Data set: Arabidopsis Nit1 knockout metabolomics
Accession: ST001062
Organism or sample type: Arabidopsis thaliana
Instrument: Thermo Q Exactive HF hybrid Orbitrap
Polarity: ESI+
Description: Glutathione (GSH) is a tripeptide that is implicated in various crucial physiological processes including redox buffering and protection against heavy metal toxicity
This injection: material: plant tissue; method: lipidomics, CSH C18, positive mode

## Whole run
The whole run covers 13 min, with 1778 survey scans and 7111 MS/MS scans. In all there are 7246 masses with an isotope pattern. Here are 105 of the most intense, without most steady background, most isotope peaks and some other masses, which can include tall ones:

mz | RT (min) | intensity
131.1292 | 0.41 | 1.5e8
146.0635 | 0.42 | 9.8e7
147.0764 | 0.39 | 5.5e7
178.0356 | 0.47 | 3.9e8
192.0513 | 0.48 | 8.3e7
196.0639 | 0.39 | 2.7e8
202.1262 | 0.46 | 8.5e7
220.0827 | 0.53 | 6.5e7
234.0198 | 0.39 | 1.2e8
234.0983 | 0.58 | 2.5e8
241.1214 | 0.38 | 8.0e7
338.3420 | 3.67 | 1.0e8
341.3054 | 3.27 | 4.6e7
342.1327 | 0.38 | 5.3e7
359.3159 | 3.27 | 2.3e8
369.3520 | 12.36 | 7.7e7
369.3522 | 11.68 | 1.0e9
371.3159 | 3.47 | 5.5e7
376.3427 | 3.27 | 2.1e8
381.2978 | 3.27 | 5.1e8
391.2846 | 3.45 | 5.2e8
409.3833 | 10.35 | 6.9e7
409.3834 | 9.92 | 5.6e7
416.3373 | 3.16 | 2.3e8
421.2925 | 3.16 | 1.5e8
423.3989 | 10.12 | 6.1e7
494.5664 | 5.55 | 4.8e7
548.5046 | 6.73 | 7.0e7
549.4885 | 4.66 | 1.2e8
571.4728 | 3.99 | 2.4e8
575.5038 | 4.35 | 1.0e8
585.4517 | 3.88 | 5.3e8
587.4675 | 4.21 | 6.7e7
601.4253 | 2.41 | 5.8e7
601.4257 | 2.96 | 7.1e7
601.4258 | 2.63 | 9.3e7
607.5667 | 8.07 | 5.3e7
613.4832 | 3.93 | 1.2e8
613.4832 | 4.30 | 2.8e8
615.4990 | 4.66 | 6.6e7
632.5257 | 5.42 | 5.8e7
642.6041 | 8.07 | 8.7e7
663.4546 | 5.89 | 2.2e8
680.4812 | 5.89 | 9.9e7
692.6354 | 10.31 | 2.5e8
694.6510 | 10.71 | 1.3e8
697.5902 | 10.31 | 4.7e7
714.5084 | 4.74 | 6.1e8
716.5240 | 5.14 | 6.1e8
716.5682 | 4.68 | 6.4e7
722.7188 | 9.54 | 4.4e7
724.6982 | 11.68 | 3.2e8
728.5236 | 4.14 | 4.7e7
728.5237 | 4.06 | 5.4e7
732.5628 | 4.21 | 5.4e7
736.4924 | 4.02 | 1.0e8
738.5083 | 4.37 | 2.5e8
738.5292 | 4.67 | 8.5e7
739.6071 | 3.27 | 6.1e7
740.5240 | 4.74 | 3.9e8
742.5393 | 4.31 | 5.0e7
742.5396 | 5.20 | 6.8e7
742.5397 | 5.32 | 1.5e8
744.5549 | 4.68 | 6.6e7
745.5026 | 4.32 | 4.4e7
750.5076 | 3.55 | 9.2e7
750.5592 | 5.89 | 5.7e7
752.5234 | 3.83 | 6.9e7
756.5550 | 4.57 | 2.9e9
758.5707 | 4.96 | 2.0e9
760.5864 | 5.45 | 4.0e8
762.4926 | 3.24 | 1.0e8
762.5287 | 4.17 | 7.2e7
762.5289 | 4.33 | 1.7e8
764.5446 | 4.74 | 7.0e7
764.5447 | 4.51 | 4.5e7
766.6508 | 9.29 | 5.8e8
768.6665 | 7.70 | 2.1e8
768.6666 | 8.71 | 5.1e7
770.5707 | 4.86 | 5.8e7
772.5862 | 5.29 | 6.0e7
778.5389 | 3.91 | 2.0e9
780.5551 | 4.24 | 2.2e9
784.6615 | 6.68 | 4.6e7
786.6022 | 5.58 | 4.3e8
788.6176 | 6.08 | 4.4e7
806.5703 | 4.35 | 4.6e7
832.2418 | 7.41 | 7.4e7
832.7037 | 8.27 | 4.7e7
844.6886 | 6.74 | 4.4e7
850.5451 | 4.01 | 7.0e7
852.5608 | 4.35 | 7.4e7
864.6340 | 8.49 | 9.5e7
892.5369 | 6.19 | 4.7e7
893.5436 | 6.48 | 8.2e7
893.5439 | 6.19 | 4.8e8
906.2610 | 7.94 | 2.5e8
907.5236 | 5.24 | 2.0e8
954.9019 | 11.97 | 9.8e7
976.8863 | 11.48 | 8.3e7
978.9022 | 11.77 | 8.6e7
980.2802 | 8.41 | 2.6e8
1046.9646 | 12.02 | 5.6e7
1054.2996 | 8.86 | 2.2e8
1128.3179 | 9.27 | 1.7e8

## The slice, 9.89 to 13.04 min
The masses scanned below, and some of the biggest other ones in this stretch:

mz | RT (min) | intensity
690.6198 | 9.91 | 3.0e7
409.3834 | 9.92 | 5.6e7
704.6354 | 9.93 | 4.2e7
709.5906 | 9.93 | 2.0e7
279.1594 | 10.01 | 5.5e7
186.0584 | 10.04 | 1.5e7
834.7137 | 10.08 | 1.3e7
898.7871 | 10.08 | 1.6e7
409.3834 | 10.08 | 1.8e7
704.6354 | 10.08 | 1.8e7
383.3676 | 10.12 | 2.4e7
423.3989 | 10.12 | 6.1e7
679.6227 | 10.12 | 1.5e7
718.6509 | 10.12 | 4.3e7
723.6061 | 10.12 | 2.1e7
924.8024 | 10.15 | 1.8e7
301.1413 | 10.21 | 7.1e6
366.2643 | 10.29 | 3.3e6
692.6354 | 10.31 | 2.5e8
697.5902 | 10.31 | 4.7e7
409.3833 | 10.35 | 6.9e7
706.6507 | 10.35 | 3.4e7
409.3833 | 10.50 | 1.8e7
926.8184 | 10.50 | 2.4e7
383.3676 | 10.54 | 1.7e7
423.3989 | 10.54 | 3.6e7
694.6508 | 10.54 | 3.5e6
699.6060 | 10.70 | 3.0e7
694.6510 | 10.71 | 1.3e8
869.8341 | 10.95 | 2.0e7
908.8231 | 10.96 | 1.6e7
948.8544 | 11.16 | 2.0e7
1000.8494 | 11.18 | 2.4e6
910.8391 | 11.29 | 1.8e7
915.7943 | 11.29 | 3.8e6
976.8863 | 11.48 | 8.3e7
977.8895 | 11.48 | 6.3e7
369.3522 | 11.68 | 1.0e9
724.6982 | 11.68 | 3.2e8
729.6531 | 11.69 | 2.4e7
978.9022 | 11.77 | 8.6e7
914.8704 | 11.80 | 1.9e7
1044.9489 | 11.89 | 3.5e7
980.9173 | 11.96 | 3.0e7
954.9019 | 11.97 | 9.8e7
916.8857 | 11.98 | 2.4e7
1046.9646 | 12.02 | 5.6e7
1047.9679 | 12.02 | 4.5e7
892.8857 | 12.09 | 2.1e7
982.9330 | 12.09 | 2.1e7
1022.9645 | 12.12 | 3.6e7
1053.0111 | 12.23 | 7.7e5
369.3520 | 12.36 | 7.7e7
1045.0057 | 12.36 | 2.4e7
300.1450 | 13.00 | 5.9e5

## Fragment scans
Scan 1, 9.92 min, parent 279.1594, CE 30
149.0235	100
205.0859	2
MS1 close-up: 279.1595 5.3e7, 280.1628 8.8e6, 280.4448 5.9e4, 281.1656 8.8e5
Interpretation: Tentatively Dibutyl phthalate, CCCCOC(=O)c1ccccc1C(=O)OCCCC or a related isomer (C16H22O4, [M+H]+). Class: Benzene and substituted derivatives.
Structure candidates for C16H22O4 [M+H]+, most likely first: Dibutyl phthalate, CCCCOC(=O)c1ccccc1C(=O)OCCCC, p=48%; Diisobutyl phthalate, CC(C)COC(=O)c1ccccc1C(=O)OCC(C)C, p=7%; Octyl hydrogen phthalate, CCCCCCCCOC(=O)c1ccccc1C(=O)O, p=6%; not listed, p=39%

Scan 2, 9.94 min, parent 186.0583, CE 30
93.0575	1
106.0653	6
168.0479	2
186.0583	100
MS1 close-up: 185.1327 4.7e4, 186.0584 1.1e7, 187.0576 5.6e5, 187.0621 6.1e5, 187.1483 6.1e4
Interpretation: Precursor loses H2O to 168.0479. Best ion formula, uncertain: C8H12NO2S+. This spectrum alone may not be enough to confirm it.

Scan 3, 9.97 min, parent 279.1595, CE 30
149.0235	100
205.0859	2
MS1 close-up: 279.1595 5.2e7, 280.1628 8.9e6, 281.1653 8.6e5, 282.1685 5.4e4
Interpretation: Tentatively Dibutyl phthalate, CCCCOC(=O)c1ccccc1C(=O)OCCCC or a related isomer (C16H22O4, [M+H]+). Class: Benzene and substituted derivatives.
Structure candidates for C16H22O4 [M+H]+, most likely first: Dibutyl phthalate, CCCCOC(=O)c1ccccc1C(=O)OCCCC, p=48%; Diisobutyl phthalate, CC(C)COC(=O)c1ccccc1C(=O)OCC(C)C, p=7%; Octyl hydrogen phthalate, CCCCCCCCOC(=O)c1ccccc1C(=O)O, p=6%; not listed, p=39%

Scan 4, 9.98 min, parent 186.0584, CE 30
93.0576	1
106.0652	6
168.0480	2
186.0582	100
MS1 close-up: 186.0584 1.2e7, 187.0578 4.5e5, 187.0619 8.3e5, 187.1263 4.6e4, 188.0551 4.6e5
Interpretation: Precursor loses H2O to 168.0480. Best ion formula, uncertain: C8H12NO2S+. This spectrum alone may not be enough to confirm it.

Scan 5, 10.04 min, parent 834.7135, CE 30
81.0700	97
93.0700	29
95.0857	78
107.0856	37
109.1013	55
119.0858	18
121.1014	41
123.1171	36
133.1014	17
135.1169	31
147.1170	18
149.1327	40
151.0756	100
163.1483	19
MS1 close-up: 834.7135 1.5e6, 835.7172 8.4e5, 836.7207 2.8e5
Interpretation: Low-mass fragments fit 151.0756 C9H11O2+, 149.1327 C11H17+, 109.1013 C8H13+, 95.0857 C7H11+, 81.0700 C6H9+. No confident formula. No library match.

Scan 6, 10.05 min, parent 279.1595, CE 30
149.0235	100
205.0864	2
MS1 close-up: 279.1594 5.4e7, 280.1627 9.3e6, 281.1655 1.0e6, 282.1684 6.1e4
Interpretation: Tentatively Dibutyl phthalate, CCCCOC(=O)c1ccccc1C(=O)OCCCC or a related isomer (C16H22O4, [M+H]+). Class: Benzene and substituted derivatives.
Structure candidates for C16H22O4 [M+H]+, most likely first: Dibutyl phthalate, CCCCOC(=O)c1ccccc1C(=O)OCCCC, p=47%; Diisobutyl phthalate, CC(C)COC(=O)c1ccccc1C(=O)OCC(C)C, p=5%; Octyl hydrogen phthalate, CCCCCCCCOC(=O)c1ccccc1C(=O)O, p=5%; not listed, p=43%

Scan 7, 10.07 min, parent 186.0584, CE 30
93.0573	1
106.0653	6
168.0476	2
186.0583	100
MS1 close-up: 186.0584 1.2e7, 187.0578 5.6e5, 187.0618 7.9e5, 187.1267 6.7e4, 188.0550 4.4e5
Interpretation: Precursor loses H2O to 168.0476. Best ion formula, uncertain: C8H12NO2S+. This spectrum alone may not be enough to confirm it.

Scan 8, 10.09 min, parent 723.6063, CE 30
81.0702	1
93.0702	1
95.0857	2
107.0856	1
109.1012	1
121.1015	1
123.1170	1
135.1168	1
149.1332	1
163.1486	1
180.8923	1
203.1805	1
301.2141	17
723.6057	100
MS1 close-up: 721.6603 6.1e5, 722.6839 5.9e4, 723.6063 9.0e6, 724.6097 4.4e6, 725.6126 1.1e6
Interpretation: C49H80NaO2+; most likely C49H80O2 as [M+Na]+. No structure assigned.

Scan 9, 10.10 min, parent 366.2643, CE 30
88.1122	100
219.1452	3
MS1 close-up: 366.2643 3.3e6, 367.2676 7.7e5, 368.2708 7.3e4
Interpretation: Best ion formula, uncertain: C21H36NO4+.

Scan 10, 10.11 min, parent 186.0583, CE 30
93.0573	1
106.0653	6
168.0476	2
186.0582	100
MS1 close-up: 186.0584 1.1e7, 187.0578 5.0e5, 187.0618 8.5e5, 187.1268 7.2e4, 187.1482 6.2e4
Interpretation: Precursor loses H2O to 168.0476. Best ion formula, uncertain: C8H12NO2S+. This spectrum alone may not be enough to confirm it.

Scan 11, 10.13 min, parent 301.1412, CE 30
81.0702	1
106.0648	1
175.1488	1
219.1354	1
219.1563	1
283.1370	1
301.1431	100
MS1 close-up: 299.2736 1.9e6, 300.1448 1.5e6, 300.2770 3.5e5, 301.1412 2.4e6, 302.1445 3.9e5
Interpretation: Composition C16H22NaO4+; not identified further. This scan alone may not settle the call.

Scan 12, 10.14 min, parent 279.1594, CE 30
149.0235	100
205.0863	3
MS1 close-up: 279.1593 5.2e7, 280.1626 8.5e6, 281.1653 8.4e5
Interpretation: Tentatively Dibutyl phthalate, CCCCOC(=O)c1ccccc1C(=O)OCCCC or a related isomer (C16H22O4, [M+H]+). Class: Benzene and substituted derivatives.
Structure candidates for C16H22O4 [M+H]+, most likely first: Dibutyl phthalate, CCCCOC(=O)c1ccccc1C(=O)OCCCC, p=47%; Diisobutyl phthalate, CC(C)COC(=O)c1ccccc1C(=O)OCC(C)C, p=6%; Octyl hydrogen phthalate, CCCCCCCCOC(=O)c1ccccc1C(=O)O, p=5%; not listed, p=42%

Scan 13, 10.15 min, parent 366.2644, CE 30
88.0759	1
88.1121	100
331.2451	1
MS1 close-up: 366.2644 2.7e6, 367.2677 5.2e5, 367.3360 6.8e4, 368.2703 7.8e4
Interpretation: Best ion formula, uncertain: C21H36NO4+.

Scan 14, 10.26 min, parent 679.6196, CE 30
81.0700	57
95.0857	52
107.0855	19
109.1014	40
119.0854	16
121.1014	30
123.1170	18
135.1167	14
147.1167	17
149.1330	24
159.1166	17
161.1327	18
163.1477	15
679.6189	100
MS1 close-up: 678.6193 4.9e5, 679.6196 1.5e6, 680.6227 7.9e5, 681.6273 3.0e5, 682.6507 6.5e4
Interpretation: Low-mass fragments fit 149.1330 C11H17+, 109.1014 C8H13+, 107.0855 C8H11+, 95.0857 C7H11+, 81.0700 C6H9+. Formula candidates: C50H79+, score 0.21. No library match.

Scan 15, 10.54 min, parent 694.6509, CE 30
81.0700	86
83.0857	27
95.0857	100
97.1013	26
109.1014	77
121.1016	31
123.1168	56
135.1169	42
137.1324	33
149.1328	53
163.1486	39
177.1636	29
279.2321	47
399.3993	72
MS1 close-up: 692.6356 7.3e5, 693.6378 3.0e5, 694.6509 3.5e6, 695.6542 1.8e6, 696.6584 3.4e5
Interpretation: C47H84NO2+; most likely C47H80O2 as [M+NH4]+. No structure assigned. Class: Steroids and steroid derivatives.
Structure candidates for C47H80O2 [M+NH4]+, most likely first: CCC=CCC=CCC=CCCCCCCCC(=O)OC1CCC2(C)C(CCC3C2CCC2(C)C(C(C)CCC(CC)C(C)C)CCC32)C1, p=29%; CCC=CCC=CCC=CCCCCCCCC(=O)OCCC(CCC(C)C1CCC2C3CCC4CCCCC4(C)C3CCC12C)C(C)C, p=17%; CCC=CCCC=CC=CCCCCCCCC(=O)OC1CCC2(C)C(CCC3C2CCC2(C)C(C(C)CCCC(C)(C)CC)CCC32)C1, p=3%; not listed, p=51%

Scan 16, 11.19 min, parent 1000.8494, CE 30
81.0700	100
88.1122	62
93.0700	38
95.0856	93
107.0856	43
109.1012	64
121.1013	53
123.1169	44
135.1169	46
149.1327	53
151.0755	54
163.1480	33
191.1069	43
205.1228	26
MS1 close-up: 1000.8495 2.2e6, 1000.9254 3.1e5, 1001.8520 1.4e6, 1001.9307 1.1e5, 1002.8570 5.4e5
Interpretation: Low-mass fragments fit 151.0755 C9H11O2+, 109.1012 C8H13+, 95.0856 C7H11+, 88.1122 C5H14N+, 81.0700 C6H9+. No confident formula. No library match.

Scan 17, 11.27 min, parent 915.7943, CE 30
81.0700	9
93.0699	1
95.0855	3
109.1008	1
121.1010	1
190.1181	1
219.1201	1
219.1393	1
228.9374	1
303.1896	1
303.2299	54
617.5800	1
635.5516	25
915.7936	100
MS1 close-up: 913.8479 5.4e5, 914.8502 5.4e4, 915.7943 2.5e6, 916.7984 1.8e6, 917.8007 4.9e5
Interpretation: Low-mass fragments fit 95.0855 C7H11+, 81.0700 C6H9+. No confident formula. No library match.

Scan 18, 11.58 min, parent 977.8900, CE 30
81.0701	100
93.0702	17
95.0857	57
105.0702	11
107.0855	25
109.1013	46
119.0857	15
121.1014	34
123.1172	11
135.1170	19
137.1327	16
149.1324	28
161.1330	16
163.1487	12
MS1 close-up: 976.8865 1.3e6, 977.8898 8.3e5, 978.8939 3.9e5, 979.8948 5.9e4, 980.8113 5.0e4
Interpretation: Low-mass fragments fit 149.1324 C11H17+, 109.1013 C8H13+, 107.0855 C8H11+, 95.0857 C7H11+, 81.0701 C6H9+. No confident formula. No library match.

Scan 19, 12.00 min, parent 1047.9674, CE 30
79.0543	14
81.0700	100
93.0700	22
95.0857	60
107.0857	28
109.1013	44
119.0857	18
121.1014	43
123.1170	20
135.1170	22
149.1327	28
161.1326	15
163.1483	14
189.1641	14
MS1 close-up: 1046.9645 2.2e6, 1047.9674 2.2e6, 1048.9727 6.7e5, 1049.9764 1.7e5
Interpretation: Low-mass fragments fit 149.1327 C11H17+, 109.1013 C8H13+, 107.0857 C8H11+, 95.0857 C7H11+, 81.0700 C6H9+. No confident formula. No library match.

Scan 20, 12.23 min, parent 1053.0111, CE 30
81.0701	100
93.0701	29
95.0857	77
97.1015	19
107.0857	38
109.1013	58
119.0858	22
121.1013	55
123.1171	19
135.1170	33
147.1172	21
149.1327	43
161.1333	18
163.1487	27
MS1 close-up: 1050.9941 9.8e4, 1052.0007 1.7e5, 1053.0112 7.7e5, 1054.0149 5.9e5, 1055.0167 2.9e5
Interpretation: Low-mass fragments fit 149.1327 C11H17+, 109.1013 C8H13+, 107.0857 C8H11+, 95.0857 C7H11+, 81.0701 C6H9+. No confident formula. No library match.

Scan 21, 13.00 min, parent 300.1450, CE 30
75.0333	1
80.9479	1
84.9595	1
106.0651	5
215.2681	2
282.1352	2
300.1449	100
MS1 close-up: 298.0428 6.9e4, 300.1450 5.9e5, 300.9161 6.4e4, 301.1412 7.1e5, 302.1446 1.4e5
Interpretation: Precursor loses H2O to 282.1352. Low-mass fragments fit 106.0651 C7H8N+. No confident formula. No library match.

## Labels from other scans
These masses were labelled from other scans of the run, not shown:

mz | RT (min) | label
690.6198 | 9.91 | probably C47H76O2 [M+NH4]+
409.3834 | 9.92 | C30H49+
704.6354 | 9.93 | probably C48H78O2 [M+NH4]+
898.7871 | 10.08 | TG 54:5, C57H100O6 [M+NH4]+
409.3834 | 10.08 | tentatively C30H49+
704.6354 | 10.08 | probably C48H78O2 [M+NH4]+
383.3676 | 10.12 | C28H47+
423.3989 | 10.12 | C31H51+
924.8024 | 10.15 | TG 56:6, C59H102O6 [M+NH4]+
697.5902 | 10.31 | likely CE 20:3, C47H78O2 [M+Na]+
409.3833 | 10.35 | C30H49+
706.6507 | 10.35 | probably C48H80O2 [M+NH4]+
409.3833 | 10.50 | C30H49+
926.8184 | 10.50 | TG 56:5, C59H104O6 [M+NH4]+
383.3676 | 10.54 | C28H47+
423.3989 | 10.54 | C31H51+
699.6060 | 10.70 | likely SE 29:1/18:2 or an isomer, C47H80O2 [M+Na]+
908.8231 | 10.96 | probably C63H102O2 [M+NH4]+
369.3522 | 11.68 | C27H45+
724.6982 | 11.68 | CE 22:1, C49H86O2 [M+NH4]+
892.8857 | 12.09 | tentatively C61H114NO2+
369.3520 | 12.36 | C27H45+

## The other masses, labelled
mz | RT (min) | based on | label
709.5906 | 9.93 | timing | probably [M+Na]+ of the molecule that gives 704.6354 (C48H78O2)
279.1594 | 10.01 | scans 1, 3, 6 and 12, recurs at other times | tentatively Dibutyl phthalate or an isomer, C16H22O4 [M+H]+, usually a lab contaminant (perhaps background, or a peak's tail)
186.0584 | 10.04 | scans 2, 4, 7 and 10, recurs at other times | tentatively C8H12NO2S+ (perhaps background, or a peak's tail)
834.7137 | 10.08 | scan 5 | no label
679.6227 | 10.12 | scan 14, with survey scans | probably an isotope peak of 678.6196
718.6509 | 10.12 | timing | probably [M+NH4]+ of the molecule that gives 723.6061 (C49H80O2)
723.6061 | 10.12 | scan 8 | probably C49H80O2 [M+Na]+
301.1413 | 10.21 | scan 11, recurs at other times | probably C16H22NaO4+ (perhaps background, or a peak's tail)
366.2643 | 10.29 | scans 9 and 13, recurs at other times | tentatively C21H36NO4+ (perhaps background, or a peak's tail)
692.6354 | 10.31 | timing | probably [M+NH4]+ of the molecule that gives 697.5902 (likely CE 20:3)
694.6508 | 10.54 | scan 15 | probably C47H80O2 [M+NH4]+
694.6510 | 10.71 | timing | probably [M+NH4]+ of the molecule that gives 699.6060 (likely SE 29:1/18:2 or an isomer)
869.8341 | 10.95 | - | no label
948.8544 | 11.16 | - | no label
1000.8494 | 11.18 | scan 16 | no label
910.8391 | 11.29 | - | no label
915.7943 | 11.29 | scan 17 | no label
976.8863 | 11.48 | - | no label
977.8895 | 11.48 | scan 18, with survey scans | probably an isotope peak of 976.8863
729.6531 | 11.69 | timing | probably [M+Na]+ of the molecule that gives 724.6982 (CE 22:1)
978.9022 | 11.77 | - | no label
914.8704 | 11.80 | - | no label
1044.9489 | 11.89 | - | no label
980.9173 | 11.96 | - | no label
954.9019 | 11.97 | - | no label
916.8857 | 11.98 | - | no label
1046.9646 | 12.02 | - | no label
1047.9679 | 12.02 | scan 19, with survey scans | probably an isotope peak of 1046.9646
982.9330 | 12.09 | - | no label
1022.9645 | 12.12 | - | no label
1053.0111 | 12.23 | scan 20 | no label
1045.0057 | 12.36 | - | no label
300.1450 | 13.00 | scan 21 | no label

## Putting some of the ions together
- At 9.93 min, 2 masses probably come from one molecule, C48H78O2: 704.6354 [M+NH4]+ and 709.5906 [M+Na]+.
- At 10.12 min, 2 masses probably come from one molecule, C49H80O2: 723.6061 [M+Na]+ and 718.6509 [M+NH4]+.
- At 10.31 min, 2 masses probably come from one molecule, likely CE 20:3 (C47H78O2): 697.5902 [M+Na]+ and 692.6354 [M+NH4]+.
- At 10.70 min, 2 masses probably come from one molecule, likely SE 29:1/18:2 or an isomer (C47H80O2): 699.6060 [M+Na]+ and 694.6510 [M+NH4]+.
- At 11.68 min, 2 masses probably come from one molecule, CE 22:1 (C49H86O2): 724.6982 [M+NH4]+ and 729.6531 [M+Na]+.